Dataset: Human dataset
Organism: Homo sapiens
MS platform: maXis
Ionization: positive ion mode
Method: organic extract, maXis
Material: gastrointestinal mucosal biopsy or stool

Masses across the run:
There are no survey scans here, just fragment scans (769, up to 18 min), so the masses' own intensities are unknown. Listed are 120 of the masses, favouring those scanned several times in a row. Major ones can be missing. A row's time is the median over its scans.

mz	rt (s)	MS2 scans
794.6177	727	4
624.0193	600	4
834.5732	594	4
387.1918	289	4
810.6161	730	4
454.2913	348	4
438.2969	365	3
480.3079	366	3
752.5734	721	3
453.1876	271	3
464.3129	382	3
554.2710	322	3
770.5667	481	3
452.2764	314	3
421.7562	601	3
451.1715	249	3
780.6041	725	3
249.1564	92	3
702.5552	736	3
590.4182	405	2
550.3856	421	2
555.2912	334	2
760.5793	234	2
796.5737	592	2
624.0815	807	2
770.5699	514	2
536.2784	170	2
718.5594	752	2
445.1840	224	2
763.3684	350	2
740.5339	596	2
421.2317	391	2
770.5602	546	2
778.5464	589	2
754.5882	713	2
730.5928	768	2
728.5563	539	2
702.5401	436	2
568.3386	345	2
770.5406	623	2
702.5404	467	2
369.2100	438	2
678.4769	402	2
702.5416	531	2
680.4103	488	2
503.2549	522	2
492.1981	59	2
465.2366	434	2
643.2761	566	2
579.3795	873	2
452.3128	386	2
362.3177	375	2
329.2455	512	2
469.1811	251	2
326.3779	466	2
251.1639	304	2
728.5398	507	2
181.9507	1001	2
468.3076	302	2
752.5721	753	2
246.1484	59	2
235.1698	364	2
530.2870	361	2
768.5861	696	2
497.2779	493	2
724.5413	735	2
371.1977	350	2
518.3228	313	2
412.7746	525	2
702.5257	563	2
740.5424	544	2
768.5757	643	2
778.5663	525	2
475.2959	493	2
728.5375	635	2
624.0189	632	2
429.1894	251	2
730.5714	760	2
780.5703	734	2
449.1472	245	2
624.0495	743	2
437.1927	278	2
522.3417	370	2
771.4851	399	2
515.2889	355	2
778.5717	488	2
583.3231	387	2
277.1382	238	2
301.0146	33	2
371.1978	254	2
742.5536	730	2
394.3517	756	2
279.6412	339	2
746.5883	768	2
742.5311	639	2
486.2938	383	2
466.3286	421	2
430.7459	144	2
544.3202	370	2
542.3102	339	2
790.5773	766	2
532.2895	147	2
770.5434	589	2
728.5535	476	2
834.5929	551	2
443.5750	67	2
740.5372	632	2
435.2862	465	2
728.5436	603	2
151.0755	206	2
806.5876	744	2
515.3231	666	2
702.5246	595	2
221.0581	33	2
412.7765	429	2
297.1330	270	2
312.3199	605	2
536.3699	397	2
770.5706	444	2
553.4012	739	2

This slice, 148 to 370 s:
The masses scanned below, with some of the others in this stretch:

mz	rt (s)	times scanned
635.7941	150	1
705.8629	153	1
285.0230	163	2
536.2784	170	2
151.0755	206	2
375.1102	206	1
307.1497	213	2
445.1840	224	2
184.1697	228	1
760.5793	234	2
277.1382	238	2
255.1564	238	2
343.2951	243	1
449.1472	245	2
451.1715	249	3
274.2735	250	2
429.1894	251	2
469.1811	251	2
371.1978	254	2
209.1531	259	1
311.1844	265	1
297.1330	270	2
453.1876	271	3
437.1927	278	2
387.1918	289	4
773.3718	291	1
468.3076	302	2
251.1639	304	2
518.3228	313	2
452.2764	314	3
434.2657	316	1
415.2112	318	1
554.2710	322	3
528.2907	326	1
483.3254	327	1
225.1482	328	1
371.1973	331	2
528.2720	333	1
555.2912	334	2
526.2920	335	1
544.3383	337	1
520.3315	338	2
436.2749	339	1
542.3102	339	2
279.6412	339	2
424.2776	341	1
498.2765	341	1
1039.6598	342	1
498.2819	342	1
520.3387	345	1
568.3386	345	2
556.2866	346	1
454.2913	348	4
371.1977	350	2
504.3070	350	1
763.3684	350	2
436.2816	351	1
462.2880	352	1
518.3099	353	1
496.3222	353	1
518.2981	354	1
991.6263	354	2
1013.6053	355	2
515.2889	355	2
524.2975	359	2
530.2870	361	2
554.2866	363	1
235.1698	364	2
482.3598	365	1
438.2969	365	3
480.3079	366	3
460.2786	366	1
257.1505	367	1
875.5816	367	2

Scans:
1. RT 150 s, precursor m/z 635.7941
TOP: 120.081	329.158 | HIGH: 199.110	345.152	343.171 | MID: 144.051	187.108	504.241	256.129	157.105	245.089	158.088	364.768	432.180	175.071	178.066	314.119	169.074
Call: Fragments with one fitting formula: 120.081 C8H10N+. Often a marker: 120.081 (phenylalanine immonium); isomers are possible. No confident formula. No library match.

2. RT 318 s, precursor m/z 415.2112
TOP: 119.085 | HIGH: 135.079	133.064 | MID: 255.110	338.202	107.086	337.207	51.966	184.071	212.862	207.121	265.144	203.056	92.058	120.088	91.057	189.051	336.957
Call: Composition C24H31O6+; not identified further.
Annotated peaks: 265.144 = C15H21O4+ loss of C9H10O2 | 207.121 = C9H19O5+ | 135.079 = C9H11O+ | 133.064 = C9H9O+ | 119.085 = C9H11+ | 107.086 = C8H11+

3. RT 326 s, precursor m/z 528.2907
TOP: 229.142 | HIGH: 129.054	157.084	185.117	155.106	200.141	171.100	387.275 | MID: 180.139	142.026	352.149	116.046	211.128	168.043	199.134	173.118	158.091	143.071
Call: Tentative formulas, best first: C28H43NNaO7+, score 0.12. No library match.

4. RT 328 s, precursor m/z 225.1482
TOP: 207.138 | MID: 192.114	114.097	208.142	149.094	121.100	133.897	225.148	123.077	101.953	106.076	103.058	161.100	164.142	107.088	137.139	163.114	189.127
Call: Composition C13H21O3+; not identified further.
Annotated peaks: 225.148 = C13H21O3+ precursor | 207.138 = C13H19O2+ loss of H2O | 189.127 = C13H17O+ loss of 2 H2O | 121.100 = C9H13+ loss of C4H8O3

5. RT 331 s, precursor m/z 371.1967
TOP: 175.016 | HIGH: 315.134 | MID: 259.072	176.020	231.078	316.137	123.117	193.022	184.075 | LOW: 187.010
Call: Tentative composition C21H27N2O4+. This scan alone may not settle the call. Some main peaks are unassigned, so the spectrum may be mixed.

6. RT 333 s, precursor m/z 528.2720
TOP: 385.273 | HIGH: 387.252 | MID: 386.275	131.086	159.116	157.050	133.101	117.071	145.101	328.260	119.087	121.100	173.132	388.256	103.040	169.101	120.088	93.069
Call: Neutral losses: C2H8NO4P to 387.252. Fragments with one fitting formula: 173.132 C13H17+, 169.101 C13H13+, 159.116 C12H15+, 145.101 C11H13+, 133.101 C10H13+, 131.086 C10H11+, 117.071 C9H9+, 93.069 C7H9+. No confident formula. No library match.

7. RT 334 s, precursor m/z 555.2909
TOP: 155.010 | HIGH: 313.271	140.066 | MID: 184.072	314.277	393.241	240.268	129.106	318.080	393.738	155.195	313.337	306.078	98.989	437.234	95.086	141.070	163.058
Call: Tentative composition C25H48O11P+. This scan alone may not settle the call.
Annotated peaks: 393.241 = C19H38O6P+ loss of C6H10O5 | 313.271 = C19H37O3+ | 155.010 = C3H8O5P+ | 95.086 = C7H11+

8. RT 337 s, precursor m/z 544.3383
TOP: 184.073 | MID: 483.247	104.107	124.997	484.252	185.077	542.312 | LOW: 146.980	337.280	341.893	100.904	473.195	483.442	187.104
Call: Ion C28H51NO7P+, likely [M+H]+ of C28H50NO7P; structure open. Likely class: Glycerophospholipids.
Annotated peaks: 104.107 = C5H14NO+

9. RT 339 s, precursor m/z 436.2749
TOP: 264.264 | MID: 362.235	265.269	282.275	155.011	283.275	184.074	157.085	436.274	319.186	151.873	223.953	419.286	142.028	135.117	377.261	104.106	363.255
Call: Fragments with one fitting formula: 135.117 C10H15+, 104.106 C5H14NO+. No confident formula. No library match.

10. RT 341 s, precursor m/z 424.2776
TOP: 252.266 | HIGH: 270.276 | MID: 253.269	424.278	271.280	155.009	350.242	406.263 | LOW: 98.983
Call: A weak lead: LPE O-15:1, C20H42NO6P, [M+H]+.
Annotated peaks: 424.278 = C20H43NO6P+ precursor | 350.242 = C17H37NO4P+ loss of C3H6O2 | 270.276 = C17H36NO+ loss of C3H7O5P | 252.266 = C17H34N+ loss of C3H9O6P | 155.009 = C3H8O5P+ | 98.983 = H4O4P+

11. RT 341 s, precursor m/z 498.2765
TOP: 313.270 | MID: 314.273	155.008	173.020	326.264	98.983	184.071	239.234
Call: Composition C22H45NO9P+; not identified further. Likely class: Glycerophospholipids.
Annotated peaks: 313.270 = C19H37O3+ loss of C3H8NO6P | 173.020 = C3H10O6P+ | 98.983 = H4O4P+

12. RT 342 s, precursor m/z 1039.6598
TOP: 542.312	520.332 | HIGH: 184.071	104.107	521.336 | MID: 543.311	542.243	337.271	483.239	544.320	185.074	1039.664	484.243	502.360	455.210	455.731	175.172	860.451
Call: Tentative composition C52H101N2O14P2+. This scan alone may not settle the call. Some main peaks are unassigned, so the spectrum may be mixed.

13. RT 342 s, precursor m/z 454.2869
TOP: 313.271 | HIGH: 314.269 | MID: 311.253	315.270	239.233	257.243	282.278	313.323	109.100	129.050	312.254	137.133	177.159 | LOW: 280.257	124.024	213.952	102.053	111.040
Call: Neutral losses: C2H8NO4P to 313.271. Fragments with one fitting formula: 137.133 C10H17+. No confident formula. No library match.

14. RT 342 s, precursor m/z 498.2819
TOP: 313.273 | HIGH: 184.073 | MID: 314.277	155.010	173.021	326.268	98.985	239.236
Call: Probably LPS 16:0, C22H44NO9P, as [M+H]+.
Annotated peaks: 326.268 = C19H36NO3+ loss of C3H9O6P | 313.273 = C19H37O3+ loss of C3H8NO6P | 239.236 = C16H31O+ | 173.021 = C3H10O6P+ | 155.010 = C3H8O5P+ | 98.985 = H4O4P+

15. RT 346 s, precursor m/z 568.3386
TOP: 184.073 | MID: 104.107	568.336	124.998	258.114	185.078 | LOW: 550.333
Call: Probably LPC 22:6, C30H50NO7P, as [M+H]+.
Annotated peaks: 568.336 = C30H51NO7P+ precursor | 124.998 = C2H6O4P+ | 104.107 = C5H14NO+

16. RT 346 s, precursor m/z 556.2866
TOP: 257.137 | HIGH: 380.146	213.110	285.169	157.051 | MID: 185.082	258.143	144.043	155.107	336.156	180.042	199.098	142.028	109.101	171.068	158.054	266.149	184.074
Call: Fragments with one fitting formula: 109.101 C8H13+. Tentative formulas, best first: C29H43NNaO8+, score 0.11. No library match.

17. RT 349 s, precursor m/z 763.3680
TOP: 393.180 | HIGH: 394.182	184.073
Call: Tentative composition C38H62NaO10P2+. This ion alone may not settle the call.

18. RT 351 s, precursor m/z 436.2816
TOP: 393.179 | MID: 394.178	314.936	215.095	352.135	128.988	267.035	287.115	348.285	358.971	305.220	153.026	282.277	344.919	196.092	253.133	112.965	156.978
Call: Tentative composition C21H43NO6P+. This scan alone may not settle the call. Some main peaks are unassigned, so the spectrum may be mixed.

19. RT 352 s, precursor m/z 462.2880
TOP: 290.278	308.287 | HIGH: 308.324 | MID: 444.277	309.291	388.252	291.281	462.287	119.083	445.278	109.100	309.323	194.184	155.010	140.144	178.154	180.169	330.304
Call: Neutral losses: H2O to 444.277. Fragments with one fitting formula: 140.144 C9H18N+. No confident formula. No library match.

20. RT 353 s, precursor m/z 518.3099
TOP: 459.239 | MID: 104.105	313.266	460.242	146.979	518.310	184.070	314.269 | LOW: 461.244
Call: Neutral losses: C3H9N to 459.239. Fragments with one fitting formula: 104.105 C5H14NO+. Often a marker: 104.105 (choline); isomers are possible. No confident formula. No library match.

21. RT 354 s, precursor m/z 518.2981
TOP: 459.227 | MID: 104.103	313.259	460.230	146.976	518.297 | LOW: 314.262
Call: Neutral losses: C3H9N to 459.227. Tentative formulas, best first: C24H50KNO6P+, score 0.11. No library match.

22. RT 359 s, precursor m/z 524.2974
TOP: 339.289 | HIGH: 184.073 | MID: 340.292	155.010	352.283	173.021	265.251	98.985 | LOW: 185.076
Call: A weak lead: LPS 18:1, C24H46NO9P, [M+H]+.
Annotated peaks: 352.283 = C21H38NO3+ loss of C3H9O6P | 339.289 = C21H39O3+ loss of C3H8NO6P | 265.251 = C18H33O+ | 173.021 = C3H10O6P+ | 155.010 = C3H8O5P+ | 98.985 = H4O4P+

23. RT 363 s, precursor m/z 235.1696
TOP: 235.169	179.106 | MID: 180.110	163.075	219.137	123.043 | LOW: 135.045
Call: [M+H]+ of C15H22O2, probably 3,5-Ditert-butyl-4-hydroxybenzaldehyde, CC(C)(C)c1cc(C=O)cc(C(C)(C)C)c1O.
Annotated peaks: 235.169 = C15H23O2+ precursor | 219.137 = C14H19O2+ loss of CH4 | 179.106 = C11H15O2+ from *c1cc(C=O)cc(C(C)(C)C)c1O | 163.075 = C10H11O2+ loss of C5H12 | 135.045 = C8H7O2+ loss of C7H16 | 123.043 = C7H7O2+ loss of C8H16
Ranked candidates for C15H22O2 [M+H]+: 3,5-Ditert-butyl-4-hydroxybenzaldehyde, CC(C)(C)c1cc(C=O)cc(C(C)(C)C)c1O: 87% | 3,5-Di-tert-butylsalicylaldehyde, CC(C)(C)c1cc(C=O)c(O)c(C(C)(C)C)c1: 5% | not listed: 8%

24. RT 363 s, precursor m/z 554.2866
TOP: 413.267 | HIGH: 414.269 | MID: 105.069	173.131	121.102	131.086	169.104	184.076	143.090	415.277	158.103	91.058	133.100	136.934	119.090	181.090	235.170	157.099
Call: Neutral losses: C2H8NO4P to 413.267. Fragments with one fitting formula: 131.086 C10H11+, 121.102 C9H13+, 105.069 C8H9+. No confident formula. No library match.

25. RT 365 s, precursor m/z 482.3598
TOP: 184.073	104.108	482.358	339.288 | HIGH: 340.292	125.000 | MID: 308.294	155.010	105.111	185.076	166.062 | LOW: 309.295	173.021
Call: Probably LPC O-16:0, C24H52NO6P, as [M+H]+.
Annotated peaks: 482.358 = C24H53NO6P+ precursor | 339.288 = C21H39O3+ | 173.021 = C3H10O6P+ | 166.062 = C5H13NO3P+ | 155.010 = C3H8O5P+ | 125.000 = C2H6O4P+ | 104.108 = C5H14NO+

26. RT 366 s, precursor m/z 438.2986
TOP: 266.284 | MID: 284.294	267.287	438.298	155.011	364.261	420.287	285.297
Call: C21H44NO6P, seen as [M+H]+: LPE O-16:1. (ether lysophosphatidylethanolamine).
Annotated peaks: 438.298 = C21H45NO6P+ precursor | 420.287 = C21H43NO5P+ loss of H2O | 364.261 = C18H39NO4P+ loss of C3H6O2 | 284.294 = C18H38NO+ loss of C3H7O5P | 266.284 = C18H36N+ loss of C3H9O6P | 155.011 = C3H8O5P+

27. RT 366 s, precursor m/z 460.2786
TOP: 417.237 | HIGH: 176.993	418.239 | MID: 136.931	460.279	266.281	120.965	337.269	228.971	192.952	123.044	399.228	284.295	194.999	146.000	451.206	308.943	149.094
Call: Comes out with scan 26, and the two masses fit one molecule, C21H44NO6P, as [M+H]+ there and [M+Na]+ here. That would make the ion C21H44NNaO6P+.
Annotated peaks: 460.279 = C21H44NNaO6P+ precursor | 417.237 = C19H39NaO6P+ loss of C2H5N | 399.228 = C19H37NaO5P+ loss of C2H7NO | 337.269 = C19H38NaO3+ loss of C2H6NO3P | 284.295 = C18H38NO+ loss of C3H6NaO5P | 149.094 = C8H14NaO+ | 146.000 = C4H5NO3P+ | 123.044 = C7H7O2+

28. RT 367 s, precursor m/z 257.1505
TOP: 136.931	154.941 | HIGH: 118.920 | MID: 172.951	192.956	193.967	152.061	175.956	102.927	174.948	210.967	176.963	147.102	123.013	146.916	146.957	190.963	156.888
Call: Appears at about the same time as scan 23, and the two masses fit one molecule, C15H22O2, as [M+H]+ there and [M+Na]+ here. That would make the ion C15H22NaO2+.

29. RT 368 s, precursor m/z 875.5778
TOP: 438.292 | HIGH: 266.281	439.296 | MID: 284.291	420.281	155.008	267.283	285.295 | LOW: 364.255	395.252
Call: Elutes with scan 26, and the two masses fit one molecule, C21H44NO6P, as [M+H]+ there and [2M+H]+ here. The ion is then C42H89N2O12P2+.
Annotated peaks: 155.008 = C5H3N2O4+

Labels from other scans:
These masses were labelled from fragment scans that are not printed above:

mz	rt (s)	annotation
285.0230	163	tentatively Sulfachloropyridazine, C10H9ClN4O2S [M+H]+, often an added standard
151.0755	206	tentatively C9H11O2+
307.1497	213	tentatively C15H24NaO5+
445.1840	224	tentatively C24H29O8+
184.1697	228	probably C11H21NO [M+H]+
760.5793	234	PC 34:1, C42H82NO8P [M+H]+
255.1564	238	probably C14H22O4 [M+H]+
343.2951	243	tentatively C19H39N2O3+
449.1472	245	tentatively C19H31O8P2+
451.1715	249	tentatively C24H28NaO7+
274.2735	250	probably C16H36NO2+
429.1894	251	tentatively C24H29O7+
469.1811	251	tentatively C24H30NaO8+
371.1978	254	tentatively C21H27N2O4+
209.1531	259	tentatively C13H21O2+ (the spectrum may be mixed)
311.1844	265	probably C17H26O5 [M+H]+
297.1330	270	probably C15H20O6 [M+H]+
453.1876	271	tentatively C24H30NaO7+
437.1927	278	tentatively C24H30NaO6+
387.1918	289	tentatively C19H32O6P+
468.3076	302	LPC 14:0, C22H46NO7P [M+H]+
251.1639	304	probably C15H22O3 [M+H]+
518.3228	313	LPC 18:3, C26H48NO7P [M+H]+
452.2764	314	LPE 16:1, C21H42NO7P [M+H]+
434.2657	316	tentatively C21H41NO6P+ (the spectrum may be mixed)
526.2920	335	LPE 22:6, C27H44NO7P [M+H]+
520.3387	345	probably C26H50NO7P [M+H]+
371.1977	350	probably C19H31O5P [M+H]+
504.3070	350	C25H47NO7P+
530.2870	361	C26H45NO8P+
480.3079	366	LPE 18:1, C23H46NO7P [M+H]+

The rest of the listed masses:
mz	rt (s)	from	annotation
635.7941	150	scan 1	unknown
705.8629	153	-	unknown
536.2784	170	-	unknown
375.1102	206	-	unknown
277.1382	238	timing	probably [M+Na]+ of the molecule that gives 255.1564 (C14H22O4)
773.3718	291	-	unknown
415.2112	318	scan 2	C24H31O6+
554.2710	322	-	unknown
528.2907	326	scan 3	unknown
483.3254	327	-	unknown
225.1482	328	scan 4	C13H21O3+
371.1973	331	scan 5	tentatively C21H27N2O4+ (the spectrum may be mixed)
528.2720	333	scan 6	unknown
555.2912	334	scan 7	tentatively C25H48O11P+
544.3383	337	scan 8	probably C28H50NO7P [M+H]+
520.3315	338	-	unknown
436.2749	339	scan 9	unknown
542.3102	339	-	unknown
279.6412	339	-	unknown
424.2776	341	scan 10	tentatively LPE O-15:1, C20H42NO6P [M+H]+
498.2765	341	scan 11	C22H45NO9P+
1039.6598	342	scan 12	tentatively C52H101N2O14P2+ (the spectrum may be mixed)
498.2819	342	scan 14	likely LPS 16:0, C22H44NO9P [M+H]+
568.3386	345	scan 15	likely LPC 22:6, C30H50NO7P [M+H]+
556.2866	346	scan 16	unknown
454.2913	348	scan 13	unknown
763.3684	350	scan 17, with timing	probably [2M+Na]+ of the molecule that gives 371.1977 (C19H31O5P)
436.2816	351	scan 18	tentatively C21H43NO6P+ (the spectrum may be mixed)
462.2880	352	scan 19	unknown
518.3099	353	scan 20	unknown
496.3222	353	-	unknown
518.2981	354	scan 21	unknown
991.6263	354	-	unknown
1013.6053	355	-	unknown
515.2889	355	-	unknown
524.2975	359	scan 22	tentatively LPS 18:1, C24H46NO9P [M+H]+
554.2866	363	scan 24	unknown
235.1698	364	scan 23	likely 3,5-Ditert-butyl-4-hydroxybenzaldehyde, C15H22O2 [M+H]+, usually a lab contaminant
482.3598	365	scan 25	likely LPC O-16:0, C24H52NO6P [M+H]+
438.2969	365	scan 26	putatively LPE O-16:1, C21H44NO6P [M+H]+
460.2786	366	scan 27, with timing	probably [M+Na]+ of the molecule that gives 438.2969 (putatively LPE O-16:1)
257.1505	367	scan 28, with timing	probably [M+Na]+ of the molecule that gives 235.1698 (likely 3,5-Ditert-butyl-4-hydroxybenzaldehyde), usually a lab contaminant
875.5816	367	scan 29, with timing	probably [2M+H]+ of the molecule that gives 438.2969 (putatively LPE O-16:1)

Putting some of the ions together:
- At 238 s, 2 masses probably come from one molecule, C14H22O4: 255.1564 [M+H]+ and 277.1382 [M+Na]+.
- At 350 s, 2 masses probably come from one molecule, C19H31O5P: 371.1977 [M+H]+ and 763.3684 [2M+Na]+.
- At 364 s, 2 masses probably come from one molecule, likely 3,5-Ditert-butyl-4-hydroxybenzaldehyde (C15H22O2), usually a lab contaminant: 235.1698 [M+H]+ and 257.1505 [M+Na]+.
- At 365 s, 3 masses probably come from one molecule, putatively LPE O-16:1 (C21H44NO6P): 438.2969 [M+H]+, 460.2786 [M+Na]+ and 875.5816 [2M+H]+.